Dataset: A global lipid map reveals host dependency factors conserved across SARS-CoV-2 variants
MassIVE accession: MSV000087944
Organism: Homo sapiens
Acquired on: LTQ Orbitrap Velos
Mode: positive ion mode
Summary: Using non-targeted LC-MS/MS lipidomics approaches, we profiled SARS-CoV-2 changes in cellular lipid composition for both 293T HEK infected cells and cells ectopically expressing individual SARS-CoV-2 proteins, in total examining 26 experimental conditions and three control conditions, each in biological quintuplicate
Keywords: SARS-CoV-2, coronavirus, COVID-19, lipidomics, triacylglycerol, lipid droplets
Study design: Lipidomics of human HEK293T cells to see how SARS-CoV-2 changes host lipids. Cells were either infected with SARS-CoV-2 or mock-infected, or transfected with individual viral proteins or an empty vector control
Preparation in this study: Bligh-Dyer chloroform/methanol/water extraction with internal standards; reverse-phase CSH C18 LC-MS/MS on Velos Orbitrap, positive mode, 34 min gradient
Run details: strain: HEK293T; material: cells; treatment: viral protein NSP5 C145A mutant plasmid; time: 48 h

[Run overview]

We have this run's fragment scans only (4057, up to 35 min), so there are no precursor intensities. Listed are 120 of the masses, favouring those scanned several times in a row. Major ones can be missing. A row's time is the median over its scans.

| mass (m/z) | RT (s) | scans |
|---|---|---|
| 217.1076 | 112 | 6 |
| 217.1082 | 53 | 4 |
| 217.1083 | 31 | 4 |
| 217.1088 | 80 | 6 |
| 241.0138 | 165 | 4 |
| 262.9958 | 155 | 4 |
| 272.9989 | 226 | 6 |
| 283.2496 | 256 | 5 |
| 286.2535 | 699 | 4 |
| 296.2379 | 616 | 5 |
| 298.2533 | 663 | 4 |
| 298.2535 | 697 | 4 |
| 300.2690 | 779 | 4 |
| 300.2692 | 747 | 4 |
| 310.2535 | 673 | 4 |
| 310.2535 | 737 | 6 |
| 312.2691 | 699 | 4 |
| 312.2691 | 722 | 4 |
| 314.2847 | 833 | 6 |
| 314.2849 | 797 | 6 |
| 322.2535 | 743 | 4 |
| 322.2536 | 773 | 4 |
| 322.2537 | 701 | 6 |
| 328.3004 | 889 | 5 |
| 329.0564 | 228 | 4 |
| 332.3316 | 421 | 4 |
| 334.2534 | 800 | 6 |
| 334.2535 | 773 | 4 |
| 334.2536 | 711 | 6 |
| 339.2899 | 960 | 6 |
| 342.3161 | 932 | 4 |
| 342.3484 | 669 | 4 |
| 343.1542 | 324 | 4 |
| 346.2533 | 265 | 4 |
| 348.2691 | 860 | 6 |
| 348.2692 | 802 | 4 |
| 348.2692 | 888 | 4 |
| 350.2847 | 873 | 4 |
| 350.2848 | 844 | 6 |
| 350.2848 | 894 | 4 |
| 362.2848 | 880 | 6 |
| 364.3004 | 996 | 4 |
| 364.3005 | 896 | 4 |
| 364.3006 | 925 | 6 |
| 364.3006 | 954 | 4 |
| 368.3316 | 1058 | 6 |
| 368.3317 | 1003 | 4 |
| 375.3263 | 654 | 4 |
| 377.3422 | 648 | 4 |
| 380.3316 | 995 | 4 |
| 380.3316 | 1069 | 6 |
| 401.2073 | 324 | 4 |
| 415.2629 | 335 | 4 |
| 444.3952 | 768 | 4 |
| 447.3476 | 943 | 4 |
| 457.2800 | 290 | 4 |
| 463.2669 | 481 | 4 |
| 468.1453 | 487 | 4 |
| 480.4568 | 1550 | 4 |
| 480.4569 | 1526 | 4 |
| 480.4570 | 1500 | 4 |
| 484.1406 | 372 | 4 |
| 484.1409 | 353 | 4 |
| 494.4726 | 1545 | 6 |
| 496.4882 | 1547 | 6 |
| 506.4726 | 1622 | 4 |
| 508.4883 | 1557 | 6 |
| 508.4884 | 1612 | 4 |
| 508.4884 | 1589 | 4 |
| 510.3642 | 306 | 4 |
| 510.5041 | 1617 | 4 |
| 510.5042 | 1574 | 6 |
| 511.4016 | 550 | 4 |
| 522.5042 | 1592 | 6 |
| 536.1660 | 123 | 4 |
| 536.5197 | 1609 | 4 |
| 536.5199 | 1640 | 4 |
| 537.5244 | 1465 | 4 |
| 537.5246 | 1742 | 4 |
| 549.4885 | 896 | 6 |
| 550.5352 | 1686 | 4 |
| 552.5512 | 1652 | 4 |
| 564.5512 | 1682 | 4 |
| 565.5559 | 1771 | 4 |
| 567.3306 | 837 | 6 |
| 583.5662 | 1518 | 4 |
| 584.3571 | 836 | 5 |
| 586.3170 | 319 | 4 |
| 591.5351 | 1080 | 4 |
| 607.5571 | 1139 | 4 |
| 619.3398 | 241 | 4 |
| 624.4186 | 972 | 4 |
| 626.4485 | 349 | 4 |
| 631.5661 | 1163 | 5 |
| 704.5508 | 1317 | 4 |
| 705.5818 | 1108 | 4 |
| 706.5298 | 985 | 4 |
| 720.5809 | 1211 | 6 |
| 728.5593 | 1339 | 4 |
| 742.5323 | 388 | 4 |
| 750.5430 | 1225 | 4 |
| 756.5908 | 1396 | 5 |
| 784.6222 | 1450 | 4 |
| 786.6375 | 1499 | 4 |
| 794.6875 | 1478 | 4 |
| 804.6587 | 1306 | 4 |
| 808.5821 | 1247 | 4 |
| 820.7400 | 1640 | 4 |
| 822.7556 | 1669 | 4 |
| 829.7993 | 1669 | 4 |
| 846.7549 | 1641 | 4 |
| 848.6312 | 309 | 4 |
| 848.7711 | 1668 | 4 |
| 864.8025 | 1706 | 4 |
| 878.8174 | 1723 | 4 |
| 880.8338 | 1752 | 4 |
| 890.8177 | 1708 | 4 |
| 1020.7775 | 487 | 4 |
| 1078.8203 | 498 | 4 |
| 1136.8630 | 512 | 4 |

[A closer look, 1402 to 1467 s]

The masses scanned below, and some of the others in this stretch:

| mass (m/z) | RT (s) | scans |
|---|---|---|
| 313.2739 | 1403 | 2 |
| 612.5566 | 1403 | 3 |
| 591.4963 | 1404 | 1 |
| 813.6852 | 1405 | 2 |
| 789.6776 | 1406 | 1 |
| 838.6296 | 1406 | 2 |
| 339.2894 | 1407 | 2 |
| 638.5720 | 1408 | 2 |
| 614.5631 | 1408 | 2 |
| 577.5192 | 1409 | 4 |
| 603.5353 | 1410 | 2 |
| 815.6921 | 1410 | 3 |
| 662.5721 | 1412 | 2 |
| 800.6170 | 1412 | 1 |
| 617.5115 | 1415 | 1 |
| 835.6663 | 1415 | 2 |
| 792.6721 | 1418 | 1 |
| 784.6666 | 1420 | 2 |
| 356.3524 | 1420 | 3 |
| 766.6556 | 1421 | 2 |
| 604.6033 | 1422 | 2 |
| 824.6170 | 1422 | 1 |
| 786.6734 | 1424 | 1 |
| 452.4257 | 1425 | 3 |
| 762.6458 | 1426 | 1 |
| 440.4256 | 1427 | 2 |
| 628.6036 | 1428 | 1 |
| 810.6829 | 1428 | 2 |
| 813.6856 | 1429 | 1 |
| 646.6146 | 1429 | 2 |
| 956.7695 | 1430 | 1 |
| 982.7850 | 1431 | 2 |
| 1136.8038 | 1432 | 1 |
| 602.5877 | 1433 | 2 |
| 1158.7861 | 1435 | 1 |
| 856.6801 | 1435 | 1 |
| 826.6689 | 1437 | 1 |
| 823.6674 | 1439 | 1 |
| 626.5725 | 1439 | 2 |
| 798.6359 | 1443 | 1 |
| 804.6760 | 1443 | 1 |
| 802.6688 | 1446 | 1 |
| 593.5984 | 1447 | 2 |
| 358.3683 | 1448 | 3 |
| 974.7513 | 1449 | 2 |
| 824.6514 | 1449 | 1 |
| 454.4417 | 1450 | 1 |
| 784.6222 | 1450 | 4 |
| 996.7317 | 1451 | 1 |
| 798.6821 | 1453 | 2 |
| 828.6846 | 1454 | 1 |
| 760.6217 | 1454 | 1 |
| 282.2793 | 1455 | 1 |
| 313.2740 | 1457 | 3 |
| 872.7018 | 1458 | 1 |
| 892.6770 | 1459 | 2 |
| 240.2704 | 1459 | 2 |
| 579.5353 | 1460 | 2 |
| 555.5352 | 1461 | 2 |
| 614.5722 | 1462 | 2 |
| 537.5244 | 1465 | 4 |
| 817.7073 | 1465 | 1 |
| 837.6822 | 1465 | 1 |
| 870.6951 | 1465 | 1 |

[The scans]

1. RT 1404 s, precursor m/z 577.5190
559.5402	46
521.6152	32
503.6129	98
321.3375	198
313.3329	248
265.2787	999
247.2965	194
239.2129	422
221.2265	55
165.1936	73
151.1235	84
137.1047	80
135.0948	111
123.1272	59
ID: The ion is C37H69O4+. This scan alone may not settle the call. Some main peaks are unassigned, so the spectrum may be mixed.

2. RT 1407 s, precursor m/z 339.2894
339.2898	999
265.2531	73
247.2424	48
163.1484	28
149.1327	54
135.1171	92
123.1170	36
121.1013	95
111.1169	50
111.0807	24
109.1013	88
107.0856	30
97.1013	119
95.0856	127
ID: The ion is C21H39O3+. (p = 1.00).
Peak assignments: 95.0856 = C7H11+; 97.1013 = C7H13+; 107.0856 = C8H11+; 109.1013 = C8H13+; 111.0807 = C7H11O+; 111.1169 = C8H15+; 121.1013 = C9H13+; 123.1170 = C9H15+; 135.1171 = C10H15+; 149.1327 = C11H17+; 163.1484 = C12H19+; 247.2424 = C18H31+ loss of C3H8O3; 265.2531 = C18H33O+ loss of C3H6O2; 339.2898 = precursor

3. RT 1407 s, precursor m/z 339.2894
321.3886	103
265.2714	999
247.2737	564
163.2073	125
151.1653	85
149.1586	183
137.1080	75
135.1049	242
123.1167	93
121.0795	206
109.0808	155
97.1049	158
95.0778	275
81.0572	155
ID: The ion is C21H39O3+. This scan alone may not settle the call. Some main peaks are unassigned, so the spectrum may be mixed.

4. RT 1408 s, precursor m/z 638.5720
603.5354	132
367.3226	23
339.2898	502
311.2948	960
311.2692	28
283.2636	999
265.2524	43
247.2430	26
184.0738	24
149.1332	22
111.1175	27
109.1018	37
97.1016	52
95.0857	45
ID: DG 18:1_18:1, C39H72O5, [M+NH4]+; diacylglycerol by its class-specific fragments. Chain lengths come from the fragments; sn-positions and double-bond positions are open.
Peak assignments: 95.0857 = C7H11+; 97.1016 = C7H13+; 265.2524 = C18H33O+; 283.2636 = C18H35O2+; 311.2948 = C20H39O2+; 339.2898 = C21H39O3+; 603.5354 = C39H71O4+ loss of H2O + NH3

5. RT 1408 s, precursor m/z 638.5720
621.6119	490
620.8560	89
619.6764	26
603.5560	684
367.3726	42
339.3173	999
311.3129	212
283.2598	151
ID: Best ion formula, uncertain: C39H76NO5+. This scan alone may not settle the call. Some main peaks are unassigned, so the spectrum may be mixed.

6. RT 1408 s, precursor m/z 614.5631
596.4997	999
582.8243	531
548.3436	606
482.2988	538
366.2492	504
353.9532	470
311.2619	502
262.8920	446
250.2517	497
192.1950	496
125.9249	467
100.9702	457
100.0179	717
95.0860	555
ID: Best ion formula, uncertain: C37H74NO5+. What was isolated is the M+2 isotope of that ion.

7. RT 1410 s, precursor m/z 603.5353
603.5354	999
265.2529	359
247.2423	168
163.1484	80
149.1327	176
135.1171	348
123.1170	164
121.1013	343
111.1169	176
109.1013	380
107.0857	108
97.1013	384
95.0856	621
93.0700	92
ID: Likely formula C39H72O5 ([M+H-H2O]+, ion C39H71O4+). (p = 0.96).
Peak assignments: 93.0700 = C7H9+; 95.0856 = C7H11+; 97.1013 = C7H13+; 107.0857 = C8H11+; 109.1013 = C8H13+; 111.1169 = C8H15+; 121.1013 = C9H13+; 123.1170 = C9H15+; 135.1171 = C10H15+; 149.1327 = C11H17+; 163.1484 = C12H19+; 247.2423 = C18H31+; 265.2529 = C18H33O+; 603.5354 = precursor

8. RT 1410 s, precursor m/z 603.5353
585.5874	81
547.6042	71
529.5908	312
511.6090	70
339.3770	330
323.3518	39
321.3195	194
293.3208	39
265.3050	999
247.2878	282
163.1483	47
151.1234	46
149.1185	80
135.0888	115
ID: Best ion formula, uncertain: C39H71O4+. This scan alone may not settle the call. Some main peaks are unassigned, so the spectrum may be mixed.

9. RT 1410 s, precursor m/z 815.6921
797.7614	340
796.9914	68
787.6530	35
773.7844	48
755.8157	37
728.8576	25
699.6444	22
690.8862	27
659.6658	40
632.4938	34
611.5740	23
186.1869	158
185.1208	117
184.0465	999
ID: Best ion formula, uncertain: C47H94N2O6P+. What was isolated is the M+2 isotope of that ion.

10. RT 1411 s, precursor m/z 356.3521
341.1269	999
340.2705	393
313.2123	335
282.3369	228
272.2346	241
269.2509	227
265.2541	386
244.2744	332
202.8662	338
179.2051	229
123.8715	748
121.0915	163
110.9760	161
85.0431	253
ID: Best ion formula, uncertain: C22H46NO2+. Some main peaks are unassigned, so the spectrum may be mixed.

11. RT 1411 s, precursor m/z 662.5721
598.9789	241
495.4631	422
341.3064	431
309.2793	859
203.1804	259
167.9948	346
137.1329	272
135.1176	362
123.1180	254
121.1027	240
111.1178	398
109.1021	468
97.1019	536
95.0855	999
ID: The ion is C41H76NO5+. (p = 0.96).
Peak assignments: 95.0855 = C7H11+; 97.1019 = C7H13+; 109.1021 = C8H13+; 111.1178 = C8H15+; 123.1180 = C9H15+; 135.1176 = C10H15+; 137.1329 = C10H17+; 203.1804 = C15H23+; 309.2793 = C20H37O2+; 341.3064 = C21H41O3+

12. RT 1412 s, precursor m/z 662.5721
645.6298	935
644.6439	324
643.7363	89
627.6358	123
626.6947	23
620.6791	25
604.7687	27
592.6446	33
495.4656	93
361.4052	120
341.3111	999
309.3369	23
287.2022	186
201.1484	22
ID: Best ion formula, uncertain: C41H76NO5+.

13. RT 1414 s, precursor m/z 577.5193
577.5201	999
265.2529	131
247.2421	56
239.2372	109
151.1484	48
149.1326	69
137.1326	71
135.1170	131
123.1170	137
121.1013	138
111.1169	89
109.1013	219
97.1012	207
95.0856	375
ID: The ion is C37H69O4+. (p = 1.00). Likely class: Glycerolipids.
Peak assignments: 95.0856 = C7H11+; 97.1012 = C7H13+; 109.1013 = C8H13+; 111.1169 = C8H15+; 121.1013 = C9H13+; 123.1170 = C9H15+; 135.1170 = C10H15+; 137.1326 = C10H17+; 149.1326 = C11H17+; 151.1484 = C11H19+; 239.2372 = C16H31O+; 247.2421 = C18H31+; 265.2529 = C18H33O+; 577.5201 = precursor

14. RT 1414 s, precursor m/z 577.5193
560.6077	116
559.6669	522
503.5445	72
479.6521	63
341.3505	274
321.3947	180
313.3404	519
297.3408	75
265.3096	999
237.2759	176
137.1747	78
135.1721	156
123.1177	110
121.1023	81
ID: The ion is C37H69O4+. This scan alone may not settle the call. Some main peaks are unassigned, so the spectrum may be mixed.

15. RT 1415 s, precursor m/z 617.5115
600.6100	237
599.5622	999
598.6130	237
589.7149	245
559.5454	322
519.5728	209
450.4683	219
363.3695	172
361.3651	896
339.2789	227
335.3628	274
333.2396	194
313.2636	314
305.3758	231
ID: Best ion formula, uncertain: C37H70NaO5+. Another ion of the same compound would help confirm this.

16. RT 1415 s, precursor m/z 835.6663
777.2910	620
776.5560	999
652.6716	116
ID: The ion is C47H93N2NaO6P+. This scan alone may not settle the call. Some main peaks are unassigned, so the spectrum may be mixed.

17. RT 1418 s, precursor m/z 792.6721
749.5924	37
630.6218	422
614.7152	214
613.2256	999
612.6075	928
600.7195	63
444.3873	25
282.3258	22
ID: Best ion formula, uncertain: C48H90NO7+. (p = 0.77).
Peak assignments: 612.6075 = C42H78NO+; 630.6218 = C42H80NO2+

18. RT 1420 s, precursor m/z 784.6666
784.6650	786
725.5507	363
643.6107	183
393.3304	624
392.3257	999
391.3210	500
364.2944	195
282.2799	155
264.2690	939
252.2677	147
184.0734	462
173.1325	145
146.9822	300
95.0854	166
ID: The fragments point to hexosylceramide: HexCer 18:1;O2/22:0, C46H89NO8, [M+H]+. Double-bond positions are not determined.
Peak assignments: 95.0854 = C7H11+; 173.1325 = C13H17+; 264.2690 = C18H34N+; 282.2799 = C18H36NO+; 391.3210 = C25H43O3+; 784.6650 = precursor

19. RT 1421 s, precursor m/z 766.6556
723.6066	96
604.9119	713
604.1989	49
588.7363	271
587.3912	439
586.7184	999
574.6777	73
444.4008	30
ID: The ion is C46H88NO7+. This scan alone may not settle the call. Some main peaks are unassigned, so the spectrum may be mixed.

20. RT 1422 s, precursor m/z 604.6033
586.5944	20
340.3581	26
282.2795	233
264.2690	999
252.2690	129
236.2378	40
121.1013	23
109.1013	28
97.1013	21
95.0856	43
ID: Fragments are those of a ceramide. Mass fits Cer 18:1;O2/22:0, C40H79NO3, as [M+H-H2O]+. Double-bond positions are not determined.
Peak assignments: 95.0856 = C7H11+; 236.2378 = C16H30N+; 252.2690 = C17H34N+; 264.2690 = C18H34N+; 282.2795 = C18H36NO+

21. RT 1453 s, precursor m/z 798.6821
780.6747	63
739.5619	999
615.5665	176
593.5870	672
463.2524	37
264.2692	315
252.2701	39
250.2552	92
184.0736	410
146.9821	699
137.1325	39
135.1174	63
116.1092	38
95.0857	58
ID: Level 3: HexCer 18:1;O2/23:0 | C47H91NO8 | [M+H]+. Double-bond positions are not determined.
Peak assignments: 95.0857 = C7H11+; 135.1174 = C10H15+; 264.2692 = C18H34N+; 593.5870 = C39H77O3+; 780.6747 = C47H90NO7+ loss of H2O

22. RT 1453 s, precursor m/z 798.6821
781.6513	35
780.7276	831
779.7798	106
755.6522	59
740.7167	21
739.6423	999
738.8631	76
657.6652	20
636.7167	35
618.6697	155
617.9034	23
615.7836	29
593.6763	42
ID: Best ion formula, uncertain: C47H92NO8+. This scan alone may not settle the call.

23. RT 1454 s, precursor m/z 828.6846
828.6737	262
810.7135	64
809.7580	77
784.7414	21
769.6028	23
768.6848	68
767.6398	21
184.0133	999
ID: Best ion formula, uncertain: C48H95NO7P+. This scan alone may not settle the call. (p = 0.80)

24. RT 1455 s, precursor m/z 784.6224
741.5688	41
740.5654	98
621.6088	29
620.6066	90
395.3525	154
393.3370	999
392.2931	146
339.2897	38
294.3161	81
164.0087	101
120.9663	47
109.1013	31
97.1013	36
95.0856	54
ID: Likely formula C45H86NO7P ([M+H]+, ion C45H87NO7P+). (p = 0.99).
Peak assignments: 95.0856 = C7H11+; 294.3161 = C20H40N+; 392.2931 = C20H43NO4P+; 393.3370 = C25H45O3+; 395.3525 = C25H47O3+

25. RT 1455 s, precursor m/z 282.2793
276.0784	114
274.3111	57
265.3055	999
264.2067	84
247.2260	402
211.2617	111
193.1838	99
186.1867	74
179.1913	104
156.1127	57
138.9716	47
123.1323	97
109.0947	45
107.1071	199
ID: Best ion formula, uncertain: C18H36NO+. Some main peaks are unassigned, so the spectrum may be mixed.

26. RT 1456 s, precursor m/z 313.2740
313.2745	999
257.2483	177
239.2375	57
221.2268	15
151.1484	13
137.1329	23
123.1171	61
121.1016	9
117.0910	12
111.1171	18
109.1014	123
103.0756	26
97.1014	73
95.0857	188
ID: The ion is C19H37O3+. (p = 1.00). Likely class: Glycerolipids.
Peak assignments: 95.0857 = C7H11+; 97.1014 = C7H13+; 103.0756 = C5H11O2+; 109.1014 = C8H13+; 111.1171 = C8H15+; 117.0910 = C6H13O2+; 121.1016 = C9H13+; 123.1171 = C9H15+; 137.1329 = C10H17+; 151.1484 = C11H19+; 221.2268 = C16H29+ loss of C3H8O3; 239.2375 = C16H31O+ loss of C3H6O2; 257.2483 = C16H33O2+ loss of C3H4O; 313.2745 = precursor

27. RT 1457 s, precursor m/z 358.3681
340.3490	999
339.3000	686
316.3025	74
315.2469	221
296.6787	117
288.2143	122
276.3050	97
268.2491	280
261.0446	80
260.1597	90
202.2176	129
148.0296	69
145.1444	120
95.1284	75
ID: Best ion formula, uncertain: C22H48NO2+. Some main peaks are unassigned, so the spectrum may be mixed.

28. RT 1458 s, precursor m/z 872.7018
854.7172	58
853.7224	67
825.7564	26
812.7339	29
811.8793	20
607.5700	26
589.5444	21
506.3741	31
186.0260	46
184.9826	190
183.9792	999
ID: Probably PC 42:2, C50H96NO8P, as [M+H]+. What was isolated is the M+2 isotope of that ion. (p = 0.79)

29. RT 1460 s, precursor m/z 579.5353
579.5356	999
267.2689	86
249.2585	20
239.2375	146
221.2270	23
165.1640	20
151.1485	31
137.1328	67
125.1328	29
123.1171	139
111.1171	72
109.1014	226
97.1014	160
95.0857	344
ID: The ion is C37H71O4+. (p = 1.00).
Peak assignments: 95.0857 = C7H11+; 97.1014 = C7H13+; 109.1014 = C8H13+; 111.1171 = C8H15+; 123.1171 = C9H15+; 125.1328 = C9H17+; 137.1328 = C10H17+; 151.1485 = C11H19+; 165.1640 = C12H21+; 221.2270 = C16H29+; 239.2375 = C16H31O+; 249.2585 = C18H33+; 267.2689 = C18H35O+; 579.5356 = precursor

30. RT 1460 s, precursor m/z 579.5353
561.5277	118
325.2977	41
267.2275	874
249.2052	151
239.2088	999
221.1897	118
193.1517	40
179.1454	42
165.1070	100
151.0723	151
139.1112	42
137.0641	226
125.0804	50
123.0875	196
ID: The ion is C37H71O4+. This scan alone may not settle the call. Some main peaks are unassigned, so the spectrum may be mixed.

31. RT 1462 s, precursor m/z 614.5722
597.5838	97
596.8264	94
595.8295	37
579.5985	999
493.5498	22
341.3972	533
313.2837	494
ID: Best ion formula, uncertain: C37H76NO5+. This scan alone may not settle the call. Some main peaks are unassigned, so the spectrum may be mixed.

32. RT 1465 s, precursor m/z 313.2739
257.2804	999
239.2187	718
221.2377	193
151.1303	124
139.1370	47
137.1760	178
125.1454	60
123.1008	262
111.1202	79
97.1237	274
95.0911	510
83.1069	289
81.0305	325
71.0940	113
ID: Best ion formula, uncertain: C19H37O3+. This scan alone may not settle the call. Some main peaks are unassigned, so the spectrum may be mixed.

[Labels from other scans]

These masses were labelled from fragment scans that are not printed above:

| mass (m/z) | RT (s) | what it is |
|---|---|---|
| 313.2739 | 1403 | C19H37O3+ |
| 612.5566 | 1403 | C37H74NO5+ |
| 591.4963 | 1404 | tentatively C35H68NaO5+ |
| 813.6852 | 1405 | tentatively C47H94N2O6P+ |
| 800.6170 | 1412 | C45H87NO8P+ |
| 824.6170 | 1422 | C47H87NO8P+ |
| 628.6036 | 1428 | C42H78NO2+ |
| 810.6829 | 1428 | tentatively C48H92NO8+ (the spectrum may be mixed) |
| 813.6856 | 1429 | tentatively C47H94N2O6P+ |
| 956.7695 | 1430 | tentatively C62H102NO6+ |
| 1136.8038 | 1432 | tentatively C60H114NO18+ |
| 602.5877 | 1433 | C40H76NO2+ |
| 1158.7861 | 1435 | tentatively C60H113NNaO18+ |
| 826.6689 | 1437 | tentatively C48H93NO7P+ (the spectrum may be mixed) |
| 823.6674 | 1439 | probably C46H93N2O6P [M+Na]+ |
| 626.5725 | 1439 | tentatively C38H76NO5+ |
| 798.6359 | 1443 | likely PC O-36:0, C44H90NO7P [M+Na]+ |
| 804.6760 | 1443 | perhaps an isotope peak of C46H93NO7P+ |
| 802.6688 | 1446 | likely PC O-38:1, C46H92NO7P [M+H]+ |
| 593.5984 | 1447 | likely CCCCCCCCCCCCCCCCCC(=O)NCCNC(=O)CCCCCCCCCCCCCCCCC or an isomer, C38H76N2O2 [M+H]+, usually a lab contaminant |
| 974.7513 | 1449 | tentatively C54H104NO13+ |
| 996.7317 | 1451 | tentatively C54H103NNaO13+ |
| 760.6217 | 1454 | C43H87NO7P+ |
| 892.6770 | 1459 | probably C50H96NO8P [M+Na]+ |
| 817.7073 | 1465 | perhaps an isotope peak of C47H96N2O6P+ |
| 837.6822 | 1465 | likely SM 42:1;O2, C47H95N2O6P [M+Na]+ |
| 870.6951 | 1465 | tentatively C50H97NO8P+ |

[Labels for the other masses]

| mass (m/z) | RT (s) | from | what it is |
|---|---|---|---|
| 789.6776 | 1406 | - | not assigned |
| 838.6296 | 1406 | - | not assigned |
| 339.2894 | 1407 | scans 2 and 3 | C21H39O3+ |
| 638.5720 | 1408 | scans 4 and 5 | DG 18:1_18:1, C39H72O5 [M+NH4]+ |
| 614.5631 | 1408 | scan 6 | perhaps an isotope peak of C37H74NO5+ |
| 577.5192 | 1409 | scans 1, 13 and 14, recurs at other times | probably C37H69O4+ (the spectrum may be mixed) (perhaps background, or a peak's tail) |
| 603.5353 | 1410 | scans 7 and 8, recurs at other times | probably C39H72O5 [M+H-H2O]+ (perhaps background, or a peak's tail) |
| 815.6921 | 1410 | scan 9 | perhaps an isotope peak of C47H94N2O6P+ |
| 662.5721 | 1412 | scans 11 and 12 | C41H76NO5+ |
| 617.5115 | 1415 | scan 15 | tentatively C37H70NaO5+ |
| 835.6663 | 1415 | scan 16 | probably C47H93N2NaO6P+ (the spectrum may be mixed) |
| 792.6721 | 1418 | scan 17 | tentatively C48H90NO7+ |
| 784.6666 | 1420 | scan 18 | HexCer 18:1;O2/22:0, C46H89NO8 [M+H]+ |
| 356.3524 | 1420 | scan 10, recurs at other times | tentatively C22H46NO2+ (the spectrum may be mixed) (perhaps background, or a peak's tail) |
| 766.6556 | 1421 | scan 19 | probably C46H88NO7+ (the spectrum may be mixed) |
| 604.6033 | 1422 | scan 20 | Cer 18:1;O2/22:0, C40H79NO3 [M+H-H2O]+ |
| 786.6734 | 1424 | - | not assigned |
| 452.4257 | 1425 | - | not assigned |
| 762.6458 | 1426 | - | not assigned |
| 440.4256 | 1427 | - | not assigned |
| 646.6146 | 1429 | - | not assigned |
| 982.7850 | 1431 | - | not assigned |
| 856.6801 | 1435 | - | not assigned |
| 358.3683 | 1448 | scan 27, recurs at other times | tentatively C22H48NO2+ (the spectrum may be mixed) (perhaps background, or a peak's tail) |
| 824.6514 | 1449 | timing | probably [M+Na]+ of the molecule that gives 802.6688 (likely PC O-38:1) |
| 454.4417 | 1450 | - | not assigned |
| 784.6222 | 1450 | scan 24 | probably C45H86NO7P [M+H]+ |
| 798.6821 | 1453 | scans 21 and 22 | HexCer 18:1;O2/23:0, C47H91NO8 [M+H]+ |
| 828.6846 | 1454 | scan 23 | tentatively C48H95NO7P+ |
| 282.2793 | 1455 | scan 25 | tentatively C18H36NO+ (the spectrum may be mixed) |
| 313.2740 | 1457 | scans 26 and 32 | C19H37O3+ |
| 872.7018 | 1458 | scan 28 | perhaps an isotope peak of C50H97NO8P+ |
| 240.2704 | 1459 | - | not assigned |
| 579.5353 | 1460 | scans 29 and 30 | C37H71O4+ |
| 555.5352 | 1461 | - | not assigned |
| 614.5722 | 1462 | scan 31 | tentatively C37H76NO5+ (the spectrum may be mixed) |
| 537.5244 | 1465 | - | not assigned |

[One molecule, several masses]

- At 1446 s, 2 masses probably come from one molecule, likely PC O-38:1 (C46H92NO7P): 802.6688 [M+H]+ and 824.6514 [M+Na]+.